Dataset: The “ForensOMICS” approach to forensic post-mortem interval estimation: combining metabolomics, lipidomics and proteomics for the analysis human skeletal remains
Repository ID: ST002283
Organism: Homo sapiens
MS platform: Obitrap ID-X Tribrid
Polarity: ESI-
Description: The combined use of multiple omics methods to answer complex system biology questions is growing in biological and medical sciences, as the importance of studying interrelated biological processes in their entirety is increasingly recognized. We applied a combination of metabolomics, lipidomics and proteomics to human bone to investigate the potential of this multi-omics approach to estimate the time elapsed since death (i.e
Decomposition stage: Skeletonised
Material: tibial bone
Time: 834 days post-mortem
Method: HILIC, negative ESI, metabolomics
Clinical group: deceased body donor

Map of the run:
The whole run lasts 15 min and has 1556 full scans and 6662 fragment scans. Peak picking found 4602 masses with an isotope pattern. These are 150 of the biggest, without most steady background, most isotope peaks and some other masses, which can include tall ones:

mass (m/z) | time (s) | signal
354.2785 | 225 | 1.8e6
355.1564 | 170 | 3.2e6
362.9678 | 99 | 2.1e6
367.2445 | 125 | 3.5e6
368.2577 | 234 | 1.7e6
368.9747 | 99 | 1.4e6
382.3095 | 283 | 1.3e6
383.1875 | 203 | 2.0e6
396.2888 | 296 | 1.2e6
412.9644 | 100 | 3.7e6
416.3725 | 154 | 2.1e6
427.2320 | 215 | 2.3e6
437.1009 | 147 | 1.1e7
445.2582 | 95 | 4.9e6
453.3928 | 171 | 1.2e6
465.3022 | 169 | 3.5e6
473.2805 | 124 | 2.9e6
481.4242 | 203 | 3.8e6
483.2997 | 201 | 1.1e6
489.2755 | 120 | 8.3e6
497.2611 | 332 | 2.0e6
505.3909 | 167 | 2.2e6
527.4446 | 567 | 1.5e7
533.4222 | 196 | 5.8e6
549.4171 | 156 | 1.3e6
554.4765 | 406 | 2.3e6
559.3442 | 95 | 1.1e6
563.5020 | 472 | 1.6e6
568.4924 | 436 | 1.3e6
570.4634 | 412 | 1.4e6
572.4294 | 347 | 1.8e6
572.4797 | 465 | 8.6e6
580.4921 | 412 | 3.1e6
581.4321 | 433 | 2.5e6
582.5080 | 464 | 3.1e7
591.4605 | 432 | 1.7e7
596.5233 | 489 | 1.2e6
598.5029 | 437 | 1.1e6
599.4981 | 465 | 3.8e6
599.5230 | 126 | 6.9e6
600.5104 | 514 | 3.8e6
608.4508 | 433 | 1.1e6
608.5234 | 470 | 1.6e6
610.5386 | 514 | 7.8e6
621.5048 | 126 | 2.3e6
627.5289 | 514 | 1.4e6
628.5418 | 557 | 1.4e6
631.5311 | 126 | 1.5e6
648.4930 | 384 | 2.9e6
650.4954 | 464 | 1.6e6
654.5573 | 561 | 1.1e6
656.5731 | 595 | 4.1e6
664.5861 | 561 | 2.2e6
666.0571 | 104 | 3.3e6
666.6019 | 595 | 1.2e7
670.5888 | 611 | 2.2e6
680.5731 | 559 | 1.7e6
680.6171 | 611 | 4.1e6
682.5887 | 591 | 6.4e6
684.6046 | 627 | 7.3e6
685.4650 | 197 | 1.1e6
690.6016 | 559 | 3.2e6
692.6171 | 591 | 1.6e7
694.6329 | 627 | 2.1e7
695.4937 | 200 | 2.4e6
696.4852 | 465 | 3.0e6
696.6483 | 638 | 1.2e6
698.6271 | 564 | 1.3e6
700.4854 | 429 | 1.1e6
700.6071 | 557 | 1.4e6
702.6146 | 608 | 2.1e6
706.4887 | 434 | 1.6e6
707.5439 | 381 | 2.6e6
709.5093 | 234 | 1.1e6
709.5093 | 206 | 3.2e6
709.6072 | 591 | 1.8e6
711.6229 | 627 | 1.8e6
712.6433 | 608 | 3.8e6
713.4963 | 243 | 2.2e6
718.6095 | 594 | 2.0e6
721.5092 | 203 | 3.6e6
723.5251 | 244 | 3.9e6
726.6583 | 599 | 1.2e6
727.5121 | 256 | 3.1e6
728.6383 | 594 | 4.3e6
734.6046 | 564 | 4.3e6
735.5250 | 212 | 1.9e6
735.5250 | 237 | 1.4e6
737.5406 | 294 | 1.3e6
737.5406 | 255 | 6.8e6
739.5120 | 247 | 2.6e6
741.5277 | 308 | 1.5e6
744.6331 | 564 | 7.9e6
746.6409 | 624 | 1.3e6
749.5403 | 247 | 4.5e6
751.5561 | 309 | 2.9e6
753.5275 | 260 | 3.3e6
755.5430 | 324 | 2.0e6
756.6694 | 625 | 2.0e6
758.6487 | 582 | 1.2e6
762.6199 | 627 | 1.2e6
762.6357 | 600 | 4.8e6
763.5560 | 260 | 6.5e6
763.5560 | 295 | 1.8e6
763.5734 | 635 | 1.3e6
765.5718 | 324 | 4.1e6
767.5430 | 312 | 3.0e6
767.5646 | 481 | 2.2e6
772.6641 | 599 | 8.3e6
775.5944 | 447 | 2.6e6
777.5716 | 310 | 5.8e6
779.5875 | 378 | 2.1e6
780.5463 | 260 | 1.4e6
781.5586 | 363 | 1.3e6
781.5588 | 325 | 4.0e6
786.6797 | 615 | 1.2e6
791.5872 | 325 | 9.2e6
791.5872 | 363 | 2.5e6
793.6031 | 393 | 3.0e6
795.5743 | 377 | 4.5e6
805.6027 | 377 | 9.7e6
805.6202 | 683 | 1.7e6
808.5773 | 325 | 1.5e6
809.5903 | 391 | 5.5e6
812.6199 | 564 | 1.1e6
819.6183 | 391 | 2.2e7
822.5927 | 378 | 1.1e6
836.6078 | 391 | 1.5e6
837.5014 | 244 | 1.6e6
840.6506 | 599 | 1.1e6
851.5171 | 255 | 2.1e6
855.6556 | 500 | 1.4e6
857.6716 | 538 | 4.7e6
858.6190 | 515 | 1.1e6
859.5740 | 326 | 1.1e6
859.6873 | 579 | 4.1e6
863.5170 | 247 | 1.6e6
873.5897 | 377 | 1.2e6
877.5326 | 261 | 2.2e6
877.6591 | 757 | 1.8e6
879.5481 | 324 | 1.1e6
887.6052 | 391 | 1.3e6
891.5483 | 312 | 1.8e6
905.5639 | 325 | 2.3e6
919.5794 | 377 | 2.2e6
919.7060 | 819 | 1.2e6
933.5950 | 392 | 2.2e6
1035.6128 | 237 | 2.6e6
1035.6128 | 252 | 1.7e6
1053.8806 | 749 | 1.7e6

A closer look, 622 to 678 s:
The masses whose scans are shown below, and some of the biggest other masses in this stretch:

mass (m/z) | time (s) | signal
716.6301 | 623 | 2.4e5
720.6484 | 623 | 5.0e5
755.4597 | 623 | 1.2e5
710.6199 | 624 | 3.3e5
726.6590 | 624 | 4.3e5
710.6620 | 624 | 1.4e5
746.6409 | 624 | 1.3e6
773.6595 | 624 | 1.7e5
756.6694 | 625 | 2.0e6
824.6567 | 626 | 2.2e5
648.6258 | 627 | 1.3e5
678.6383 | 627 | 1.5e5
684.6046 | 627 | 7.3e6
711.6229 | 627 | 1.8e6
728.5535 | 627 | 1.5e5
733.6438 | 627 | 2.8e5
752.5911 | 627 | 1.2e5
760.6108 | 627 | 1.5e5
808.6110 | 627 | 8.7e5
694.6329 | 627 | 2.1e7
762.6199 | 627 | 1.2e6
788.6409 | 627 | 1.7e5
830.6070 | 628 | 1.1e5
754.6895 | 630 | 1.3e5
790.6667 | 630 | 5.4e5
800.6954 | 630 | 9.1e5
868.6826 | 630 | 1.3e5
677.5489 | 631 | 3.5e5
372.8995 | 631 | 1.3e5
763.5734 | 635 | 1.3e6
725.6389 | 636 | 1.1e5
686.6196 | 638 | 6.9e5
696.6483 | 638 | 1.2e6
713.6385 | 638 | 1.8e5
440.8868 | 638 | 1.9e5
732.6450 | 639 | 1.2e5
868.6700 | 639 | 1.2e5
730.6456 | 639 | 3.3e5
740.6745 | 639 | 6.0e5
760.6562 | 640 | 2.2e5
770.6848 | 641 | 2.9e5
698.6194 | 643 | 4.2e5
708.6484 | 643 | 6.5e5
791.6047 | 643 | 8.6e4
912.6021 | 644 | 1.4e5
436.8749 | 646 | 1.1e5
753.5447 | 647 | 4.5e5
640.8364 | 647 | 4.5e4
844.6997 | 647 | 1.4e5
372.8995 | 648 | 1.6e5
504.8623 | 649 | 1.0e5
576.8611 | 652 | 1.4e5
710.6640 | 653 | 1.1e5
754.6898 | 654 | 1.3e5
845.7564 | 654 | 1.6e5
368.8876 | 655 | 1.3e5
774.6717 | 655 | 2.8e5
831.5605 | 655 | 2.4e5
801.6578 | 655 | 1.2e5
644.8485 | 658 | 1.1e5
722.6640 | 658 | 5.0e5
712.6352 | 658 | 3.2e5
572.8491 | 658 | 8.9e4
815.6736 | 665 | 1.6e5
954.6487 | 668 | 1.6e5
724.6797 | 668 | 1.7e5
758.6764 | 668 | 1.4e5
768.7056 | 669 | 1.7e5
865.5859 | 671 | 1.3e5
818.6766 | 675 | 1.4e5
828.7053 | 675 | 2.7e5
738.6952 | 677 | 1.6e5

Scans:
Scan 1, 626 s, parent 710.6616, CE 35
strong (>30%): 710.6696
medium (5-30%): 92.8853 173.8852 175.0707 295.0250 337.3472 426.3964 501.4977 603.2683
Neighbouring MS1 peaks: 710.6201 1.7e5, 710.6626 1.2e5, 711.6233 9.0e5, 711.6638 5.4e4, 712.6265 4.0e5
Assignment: Tentative composition C44H88NO5-. Another ion of the same compound would help confirm this. The spectrum may be mixed.

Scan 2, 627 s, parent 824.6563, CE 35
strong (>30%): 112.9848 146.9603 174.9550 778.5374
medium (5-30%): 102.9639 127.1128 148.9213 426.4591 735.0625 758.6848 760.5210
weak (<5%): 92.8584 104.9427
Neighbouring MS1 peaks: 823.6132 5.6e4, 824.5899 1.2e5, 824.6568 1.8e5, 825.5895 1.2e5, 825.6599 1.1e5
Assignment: Comes out with scan 1, and together they fit one molecule, C44H89NO5, as [M-H]- there and [M+CF3COO]- here. From this scan alone: Composition C46H91NNaO9-; not identified further. Another ion of the same compound would help confirm this. Much of the strong signal is not assigned to this ion.

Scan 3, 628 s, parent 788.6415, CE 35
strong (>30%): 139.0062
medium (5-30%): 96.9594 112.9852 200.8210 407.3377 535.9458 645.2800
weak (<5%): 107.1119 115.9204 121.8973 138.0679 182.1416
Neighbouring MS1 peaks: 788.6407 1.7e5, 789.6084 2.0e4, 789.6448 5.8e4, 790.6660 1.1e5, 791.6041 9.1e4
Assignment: Tentative composition C46H87NNaO7-. Another ion of the same compound would help confirm this. Much of the strong signal is not assigned to this ion.

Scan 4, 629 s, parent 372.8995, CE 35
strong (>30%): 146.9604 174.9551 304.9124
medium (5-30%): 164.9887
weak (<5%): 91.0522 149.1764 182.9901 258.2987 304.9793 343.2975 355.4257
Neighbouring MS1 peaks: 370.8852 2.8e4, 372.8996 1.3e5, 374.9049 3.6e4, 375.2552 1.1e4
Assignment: Likely inorganic or metal-containing ion. (p = 0.80)

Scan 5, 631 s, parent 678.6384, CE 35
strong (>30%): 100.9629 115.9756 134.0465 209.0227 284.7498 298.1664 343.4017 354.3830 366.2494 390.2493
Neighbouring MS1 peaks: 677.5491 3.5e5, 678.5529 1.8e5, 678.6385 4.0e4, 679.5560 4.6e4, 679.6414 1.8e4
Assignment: Tentative composition C43H84NO4-. This scan alone may not settle the call. The spectrum may be mixed.

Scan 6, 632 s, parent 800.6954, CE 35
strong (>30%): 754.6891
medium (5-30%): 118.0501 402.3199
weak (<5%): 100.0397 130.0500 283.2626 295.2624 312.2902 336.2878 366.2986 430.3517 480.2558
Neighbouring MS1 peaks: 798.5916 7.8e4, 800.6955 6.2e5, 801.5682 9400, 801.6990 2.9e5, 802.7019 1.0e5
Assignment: Tentative composition C47H94NO8-. (p = 0.77). Class: Sphingolipids.
Peak formulas, by exact mass:
  m/z 754.6891 C46H92NO6-
  m/z 402.3199 C22H44NO5-
  m/z 130.0500 C5H8NO3-
  m/z 118.0501 C4H8NO3-

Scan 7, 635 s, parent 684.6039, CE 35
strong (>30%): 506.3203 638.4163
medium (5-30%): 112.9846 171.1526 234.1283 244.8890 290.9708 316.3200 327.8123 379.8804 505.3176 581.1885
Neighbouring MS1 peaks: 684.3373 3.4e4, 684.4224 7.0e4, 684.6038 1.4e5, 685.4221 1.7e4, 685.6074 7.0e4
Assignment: Tentative composition C42H83ClNO3-. Another ion of the same compound would help confirm this. Much of the strong signal is not assigned to this ion.

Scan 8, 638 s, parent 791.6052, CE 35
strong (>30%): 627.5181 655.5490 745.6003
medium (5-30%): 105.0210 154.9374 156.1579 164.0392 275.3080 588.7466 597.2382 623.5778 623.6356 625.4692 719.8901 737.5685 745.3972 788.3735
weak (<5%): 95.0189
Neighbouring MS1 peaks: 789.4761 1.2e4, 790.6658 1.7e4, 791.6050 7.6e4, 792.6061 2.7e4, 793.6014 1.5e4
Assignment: Mass differences fit CH2O2 to 745.6003, 3 H2O to 737.5685.

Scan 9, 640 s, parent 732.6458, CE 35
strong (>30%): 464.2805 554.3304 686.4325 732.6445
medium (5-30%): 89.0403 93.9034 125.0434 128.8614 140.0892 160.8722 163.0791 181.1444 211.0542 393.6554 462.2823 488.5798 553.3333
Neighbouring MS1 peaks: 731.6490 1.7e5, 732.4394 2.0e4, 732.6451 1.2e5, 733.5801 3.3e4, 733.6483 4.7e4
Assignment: Tentative composition C44H87NNaO5-. Another ion of the same compound would help confirm this. Much of the strong signal is not assigned to this ion.

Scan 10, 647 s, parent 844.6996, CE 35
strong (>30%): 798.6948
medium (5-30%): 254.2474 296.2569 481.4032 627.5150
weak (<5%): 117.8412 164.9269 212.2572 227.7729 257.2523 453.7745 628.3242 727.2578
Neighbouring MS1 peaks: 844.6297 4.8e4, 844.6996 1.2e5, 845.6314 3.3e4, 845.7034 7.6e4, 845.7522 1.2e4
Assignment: Tentative composition C52H94NO7-. (p = 0.86). Class: Prenol lipids.
Peak formulas, by exact mass:
  m/z 798.6948 C51H92NO5-
  m/z 627.5150 C37H71O7-
  m/z 481.4032 C33H53O2-
  m/z 296.2569 C18H34NO2-
  m/z 254.2474 C16H32NO-

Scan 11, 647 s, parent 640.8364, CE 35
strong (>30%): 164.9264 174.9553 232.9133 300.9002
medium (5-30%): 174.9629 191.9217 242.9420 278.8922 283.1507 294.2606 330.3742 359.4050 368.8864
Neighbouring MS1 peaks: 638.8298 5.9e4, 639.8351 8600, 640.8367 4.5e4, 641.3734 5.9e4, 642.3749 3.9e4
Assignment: Likely inorganic or metal-containing ion. (p = 0.80) The spectrum may be mixed.

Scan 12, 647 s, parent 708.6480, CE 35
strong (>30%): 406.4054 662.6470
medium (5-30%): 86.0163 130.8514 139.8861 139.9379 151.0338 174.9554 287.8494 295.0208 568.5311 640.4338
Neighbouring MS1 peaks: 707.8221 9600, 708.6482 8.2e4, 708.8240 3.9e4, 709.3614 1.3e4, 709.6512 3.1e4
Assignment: Ion C44H86NO5-, likely [M+HCOO]- of C43H85NO3; structure open. (p = 0.74).
Peak formulas, by exact mass:
  m/z 662.6470 C43H84NO3-
  m/z 568.5311 C35H70NO4-
  m/z 406.4054 C27H52NO-

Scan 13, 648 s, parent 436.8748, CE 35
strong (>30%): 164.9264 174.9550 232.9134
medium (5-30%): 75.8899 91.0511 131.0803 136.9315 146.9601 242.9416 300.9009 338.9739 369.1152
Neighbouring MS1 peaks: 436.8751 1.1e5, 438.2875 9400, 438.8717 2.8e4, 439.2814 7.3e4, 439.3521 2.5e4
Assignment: Likely inorganic or metal-containing ion. (p = 0.80)

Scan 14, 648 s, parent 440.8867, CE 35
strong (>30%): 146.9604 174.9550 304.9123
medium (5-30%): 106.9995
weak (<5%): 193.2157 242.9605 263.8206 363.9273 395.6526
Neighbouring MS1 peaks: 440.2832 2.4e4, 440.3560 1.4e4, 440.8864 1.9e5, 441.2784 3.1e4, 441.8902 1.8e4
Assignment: Likely inorganic or metal-containing ion. This scan alone may not settle the call. (p = 0.78)

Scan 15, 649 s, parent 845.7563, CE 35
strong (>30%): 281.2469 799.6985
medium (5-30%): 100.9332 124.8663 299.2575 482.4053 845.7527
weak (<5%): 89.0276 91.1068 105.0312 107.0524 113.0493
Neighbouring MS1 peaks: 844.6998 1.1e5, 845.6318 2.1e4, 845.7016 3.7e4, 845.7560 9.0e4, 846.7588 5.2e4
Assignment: Tentative composition C54H101O6-. This scan alone may not settle the call. Much of the strong signal is not assigned to this ion.

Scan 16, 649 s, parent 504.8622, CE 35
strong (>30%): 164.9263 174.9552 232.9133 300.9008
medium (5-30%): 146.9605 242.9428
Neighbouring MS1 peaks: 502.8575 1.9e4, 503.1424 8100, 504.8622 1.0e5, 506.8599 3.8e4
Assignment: Likely inorganic or metal-containing ion. (p = 0.80)

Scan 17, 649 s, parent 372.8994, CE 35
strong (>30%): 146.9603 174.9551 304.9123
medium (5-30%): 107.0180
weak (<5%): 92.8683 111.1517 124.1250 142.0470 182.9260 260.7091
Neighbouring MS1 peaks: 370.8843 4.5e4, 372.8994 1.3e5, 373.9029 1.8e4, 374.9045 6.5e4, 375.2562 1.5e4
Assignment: Likely inorganic or metal-containing ion. (p = 0.80)

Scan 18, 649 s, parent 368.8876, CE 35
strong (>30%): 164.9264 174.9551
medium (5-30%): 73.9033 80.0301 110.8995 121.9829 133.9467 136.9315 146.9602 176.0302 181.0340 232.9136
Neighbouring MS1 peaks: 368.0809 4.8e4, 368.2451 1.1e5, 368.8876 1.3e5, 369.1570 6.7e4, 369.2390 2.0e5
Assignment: Likely inorganic or metal-containing ion. (p = 0.80) The spectrum may be mixed.

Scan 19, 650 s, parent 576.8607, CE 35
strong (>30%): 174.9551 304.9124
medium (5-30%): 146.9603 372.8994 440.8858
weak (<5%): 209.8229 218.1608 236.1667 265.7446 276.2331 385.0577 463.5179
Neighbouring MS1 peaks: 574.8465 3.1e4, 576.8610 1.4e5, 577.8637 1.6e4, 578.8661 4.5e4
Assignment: Likely inorganic or metal-containing ion. (p = 0.80)

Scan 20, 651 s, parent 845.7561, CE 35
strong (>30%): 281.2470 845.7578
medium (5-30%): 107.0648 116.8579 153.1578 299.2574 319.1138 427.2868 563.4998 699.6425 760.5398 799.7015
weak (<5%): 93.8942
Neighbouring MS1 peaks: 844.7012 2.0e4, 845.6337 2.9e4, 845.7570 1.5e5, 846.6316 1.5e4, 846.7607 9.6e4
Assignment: Tentative composition C54H101O6-. (p = 0.72).
Peak formulas, by exact mass:
  m/z 845.7578 C54H101O6- precursor
  m/z 699.6425 C43H87O6-
  m/z 563.4998 C36H67O4-
  m/z 299.2574 C18H35O3-
  m/z 281.2470 C18H33O2-

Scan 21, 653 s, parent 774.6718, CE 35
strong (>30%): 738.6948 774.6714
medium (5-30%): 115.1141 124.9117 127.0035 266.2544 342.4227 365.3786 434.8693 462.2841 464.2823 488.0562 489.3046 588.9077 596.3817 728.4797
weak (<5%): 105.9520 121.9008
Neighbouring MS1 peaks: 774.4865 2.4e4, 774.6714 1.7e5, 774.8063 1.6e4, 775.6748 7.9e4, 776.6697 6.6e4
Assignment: Mass differences fit HCl to 738.6948.

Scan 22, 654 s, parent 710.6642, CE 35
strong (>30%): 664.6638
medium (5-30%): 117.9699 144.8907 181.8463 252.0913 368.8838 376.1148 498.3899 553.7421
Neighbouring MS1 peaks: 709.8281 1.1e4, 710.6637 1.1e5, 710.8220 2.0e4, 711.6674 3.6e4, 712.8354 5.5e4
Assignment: A weak lead: Cer 43:0;O2, C43H87NO3, [M+HCOO]-. Much of the strong signal is not assigned to this ion.

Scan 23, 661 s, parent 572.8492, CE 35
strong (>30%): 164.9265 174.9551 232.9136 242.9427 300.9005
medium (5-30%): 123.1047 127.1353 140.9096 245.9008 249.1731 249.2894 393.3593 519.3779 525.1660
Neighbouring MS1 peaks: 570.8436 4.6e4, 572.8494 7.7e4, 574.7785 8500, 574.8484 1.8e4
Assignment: Likely inorganic or metal-containing ion. (p = 0.80)

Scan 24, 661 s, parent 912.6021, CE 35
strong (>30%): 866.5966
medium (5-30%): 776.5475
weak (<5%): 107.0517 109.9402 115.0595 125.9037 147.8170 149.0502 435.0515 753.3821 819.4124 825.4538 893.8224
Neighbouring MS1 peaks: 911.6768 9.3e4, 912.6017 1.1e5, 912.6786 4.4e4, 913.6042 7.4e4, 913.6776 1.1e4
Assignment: Tentative composition C49H87NO12P-. Another ion of the same compound would help confirm this.

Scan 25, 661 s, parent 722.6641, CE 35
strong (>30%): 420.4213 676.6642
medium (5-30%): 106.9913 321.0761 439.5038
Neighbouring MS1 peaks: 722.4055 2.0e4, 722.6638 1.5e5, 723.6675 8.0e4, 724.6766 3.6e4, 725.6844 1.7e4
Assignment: Probably Cer 44:1;O2, C44H87NO3, as [M+HCOO]-. (p = 0.72).
Peak formulas, by exact mass:
  m/z 676.6642 C44H86NO3-
  m/z 420.4213 C28H54NO-

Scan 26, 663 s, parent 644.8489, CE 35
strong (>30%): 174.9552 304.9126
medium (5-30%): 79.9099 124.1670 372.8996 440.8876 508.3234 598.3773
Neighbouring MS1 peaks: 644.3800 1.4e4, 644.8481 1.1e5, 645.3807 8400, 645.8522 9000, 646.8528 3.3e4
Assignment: Likely inorganic or metal-containing ion. (p = 0.80)

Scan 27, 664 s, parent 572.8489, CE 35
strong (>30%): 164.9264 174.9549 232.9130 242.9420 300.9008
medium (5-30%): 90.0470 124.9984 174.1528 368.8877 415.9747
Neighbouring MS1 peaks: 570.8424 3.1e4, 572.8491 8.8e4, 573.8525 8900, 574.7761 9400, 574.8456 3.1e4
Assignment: Likely inorganic or metal-containing ion. (p = 0.80)

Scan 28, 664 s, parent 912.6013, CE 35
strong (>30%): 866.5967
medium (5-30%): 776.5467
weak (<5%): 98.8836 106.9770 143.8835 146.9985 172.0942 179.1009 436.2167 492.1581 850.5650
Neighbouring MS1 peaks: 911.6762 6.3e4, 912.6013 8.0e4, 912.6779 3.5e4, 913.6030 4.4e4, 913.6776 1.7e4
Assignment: Tentative composition C49H87NO12P-. Another ion of the same compound would help confirm this.

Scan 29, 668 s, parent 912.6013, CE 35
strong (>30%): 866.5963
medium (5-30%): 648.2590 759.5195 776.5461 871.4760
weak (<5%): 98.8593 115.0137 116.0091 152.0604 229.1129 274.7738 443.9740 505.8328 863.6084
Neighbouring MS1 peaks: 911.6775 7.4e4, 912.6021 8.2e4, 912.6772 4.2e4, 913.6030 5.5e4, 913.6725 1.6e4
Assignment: Tentative composition C49H87NO12P-. Another ion of the same compound would help confirm this.

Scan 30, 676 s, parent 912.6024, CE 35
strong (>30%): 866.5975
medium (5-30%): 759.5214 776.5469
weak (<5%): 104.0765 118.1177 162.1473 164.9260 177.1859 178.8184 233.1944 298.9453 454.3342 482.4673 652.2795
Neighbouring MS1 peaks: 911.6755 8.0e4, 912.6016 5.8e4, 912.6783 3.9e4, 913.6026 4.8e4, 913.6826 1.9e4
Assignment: Tentative composition C49H87NO12P-. Another ion of the same compound would help confirm this.

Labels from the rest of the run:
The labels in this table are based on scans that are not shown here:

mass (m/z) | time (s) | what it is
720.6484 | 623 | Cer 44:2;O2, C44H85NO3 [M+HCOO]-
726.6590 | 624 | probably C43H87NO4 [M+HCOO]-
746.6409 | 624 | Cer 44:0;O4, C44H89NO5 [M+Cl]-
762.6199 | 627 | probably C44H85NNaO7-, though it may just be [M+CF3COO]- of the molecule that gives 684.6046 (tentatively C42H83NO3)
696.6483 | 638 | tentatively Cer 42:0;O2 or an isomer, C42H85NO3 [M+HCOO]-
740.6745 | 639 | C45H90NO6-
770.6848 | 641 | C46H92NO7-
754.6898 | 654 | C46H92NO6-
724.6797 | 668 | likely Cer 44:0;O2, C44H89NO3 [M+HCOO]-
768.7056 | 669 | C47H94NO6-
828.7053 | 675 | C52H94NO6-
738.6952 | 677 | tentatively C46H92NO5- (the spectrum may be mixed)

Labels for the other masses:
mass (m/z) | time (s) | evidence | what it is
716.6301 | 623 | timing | probably [M+Cl]- of the molecule that gives 726.6590 (C43H87NO4)
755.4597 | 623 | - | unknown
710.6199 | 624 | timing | probably [M+Cl]- of the molecule that gives 720.6484 (Cer 44:2;O2)
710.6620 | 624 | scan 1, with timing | probably [M-H]- of the molecule that gives 746.6409 (Cer 44:0;O4)
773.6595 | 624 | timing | probably [M+NO3]- of the molecule that gives 746.6409 (Cer 44:0;O4)
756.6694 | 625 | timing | probably [M+HCOO]- of the molecule that gives 746.6409 (Cer 44:0;O4)
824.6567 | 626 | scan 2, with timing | probably C46H91NNaO9- (the spectrum may be mixed), though it may just be [M+CF3COO]- of the molecule that gives 746.6409 (Cer 44:0;O4)
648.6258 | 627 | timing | probably [M-H]- of the molecule that gives 684.6046 (tentatively C42H83NO3)
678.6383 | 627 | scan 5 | tentatively C43H84NO4- (the spectrum may be mixed)
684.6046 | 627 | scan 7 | tentatively C42H83ClNO3- (the spectrum may be mixed), which with 648.6258, 694.6329 and 711.6229 fits [M+Cl]- of C42H83NO3
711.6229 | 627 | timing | probably [M+NO3]- of the molecule that gives 684.6046 (tentatively C42H83NO3)
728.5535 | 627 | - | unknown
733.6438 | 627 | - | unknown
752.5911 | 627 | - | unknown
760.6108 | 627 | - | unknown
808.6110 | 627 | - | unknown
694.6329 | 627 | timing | probably [M+HCOO]- of the molecule that gives 684.6046 (tentatively C42H83NO3)
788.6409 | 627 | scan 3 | tentatively C46H87NNaO7- (the spectrum may be mixed)
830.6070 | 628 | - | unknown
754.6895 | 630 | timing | probably [M-H]- of the molecule that gives 800.6954 (tentatively C46H93NO6)
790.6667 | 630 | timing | probably [M+Cl]- of the molecule that gives 800.6954 (tentatively C46H93NO6)
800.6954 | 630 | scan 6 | tentatively C47H94NO8-, which with 754.6895, 790.6667 and 868.6826 fits [M+HCOO]- of C46H93NO6
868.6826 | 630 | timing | probably [M+HCOO+HCOONa]- of the molecule that gives 800.6954 (tentatively C46H93NO6)
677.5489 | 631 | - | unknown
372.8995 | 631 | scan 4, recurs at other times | probably an inorganic or metal-containing ion (perhaps background, or a peak's tail)
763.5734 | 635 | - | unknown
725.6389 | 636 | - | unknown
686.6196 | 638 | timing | probably [M+Cl]- of the molecule that gives 696.6483 (tentatively Cer 42:0;O2 or an isomer)
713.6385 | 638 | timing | probably [M+NO3]- of the molecule that gives 696.6483 (tentatively Cer 42:0;O2 or an isomer)
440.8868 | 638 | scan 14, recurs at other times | probably an inorganic or metal-containing ion (perhaps background, or a peak's tail)
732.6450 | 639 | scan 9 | tentatively C44H87NNaO5- (the spectrum may be mixed)
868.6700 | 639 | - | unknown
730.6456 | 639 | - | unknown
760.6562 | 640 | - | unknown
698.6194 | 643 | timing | probably [M+Cl]- of the molecule that gives 708.6484 (C43H85NO3)
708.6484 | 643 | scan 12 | probably C43H85NO3 [M+HCOO]-
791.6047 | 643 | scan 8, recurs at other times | unknown (perhaps background, or a peak's tail)
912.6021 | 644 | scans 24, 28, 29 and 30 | tentatively C49H87NO12P-
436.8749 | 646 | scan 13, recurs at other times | probably an inorganic or metal-containing ion (perhaps background, or a peak's tail)
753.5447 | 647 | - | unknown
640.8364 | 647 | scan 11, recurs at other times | probably an inorganic or metal-containing ion (perhaps background, or a peak's tail)
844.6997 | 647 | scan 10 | tentatively C52H94NO7-
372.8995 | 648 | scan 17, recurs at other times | probably an inorganic or metal-containing ion (perhaps background, or a peak's tail)
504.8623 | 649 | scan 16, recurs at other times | probably an inorganic or metal-containing ion (perhaps background, or a peak's tail)
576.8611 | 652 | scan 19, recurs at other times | probably an inorganic or metal-containing ion (perhaps background, or a peak's tail)
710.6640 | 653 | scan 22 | tentatively Cer 43:0;O2, C43H87NO3 [M+HCOO]- (the spectrum may be mixed)
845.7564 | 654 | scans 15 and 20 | tentatively C54H101O6- (the spectrum may be mixed)
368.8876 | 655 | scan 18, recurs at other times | probably an inorganic or metal-containing ion (perhaps background, or a peak's tail)
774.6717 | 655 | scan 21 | unknown
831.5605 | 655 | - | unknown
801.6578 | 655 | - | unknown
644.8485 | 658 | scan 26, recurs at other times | probably an inorganic or metal-containing ion (perhaps background, or a peak's tail)
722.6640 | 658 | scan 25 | likely Cer 44:1;O2, C44H87NO3 [M+HCOO]-
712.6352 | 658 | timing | probably [M+Cl]- of the molecule that gives 722.6640 (likely Cer 44:1;O2)
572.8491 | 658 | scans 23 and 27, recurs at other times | probably an inorganic or metal-containing ion (perhaps background, or a peak's tail)
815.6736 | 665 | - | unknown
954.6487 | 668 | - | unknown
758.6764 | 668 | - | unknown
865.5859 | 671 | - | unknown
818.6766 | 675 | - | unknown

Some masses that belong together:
- At 623 s, 2 masses probably come from one molecule, Cer 44:2;O2 (C44H85NO3): 720.6484 [M+HCOO]- and 710.6199 [M+Cl]-.
- At 624 s, 2 masses probably come from one molecule, C43H87NO4: 726.6590 [M+HCOO]- and 716.6301 [M+Cl]-.
- At 624 s, 4 masses probably come from one molecule, Cer 44:0;O4 (C44H89NO5): 746.6409 [M+Cl]-, 710.6620 [M-H]-, 756.6694 [M+HCOO]- and 773.6595 [M+NO3]-.
- At 627 s, 4 masses probably come from one molecule, C42H83NO3: 684.6046 [M+Cl]-, 648.6258 [M-H]-, 694.6329 [M+HCOO]- and 711.6229 [M+NO3]-.
- At 630 s, 4 masses probably come from one molecule, C46H93NO6: 800.6954 [M+HCOO]-, 754.6895 [M-H]-, 790.6667 [M+Cl]- and 868.6826 [M+HCOO+HCOONa]-.
- At 638 s, 3 masses probably come from one molecule, tentatively Cer 42:0;O2 or an isomer (C42H85NO3): 696.6483 [M+HCOO]-, 686.6196 [M+Cl]- and 713.6385 [M+NO3]-.
- At 643 s, 2 masses probably come from one molecule, C43H85NO3: 708.6484 [M+HCOO]- and 698.6194 [M+Cl]-.
- At 658 s, 2 masses probably come from one molecule, likely Cer 44:1;O2 (C44H87NO3): 722.6640 [M+HCOO]- and 712.6352 [M+Cl]-.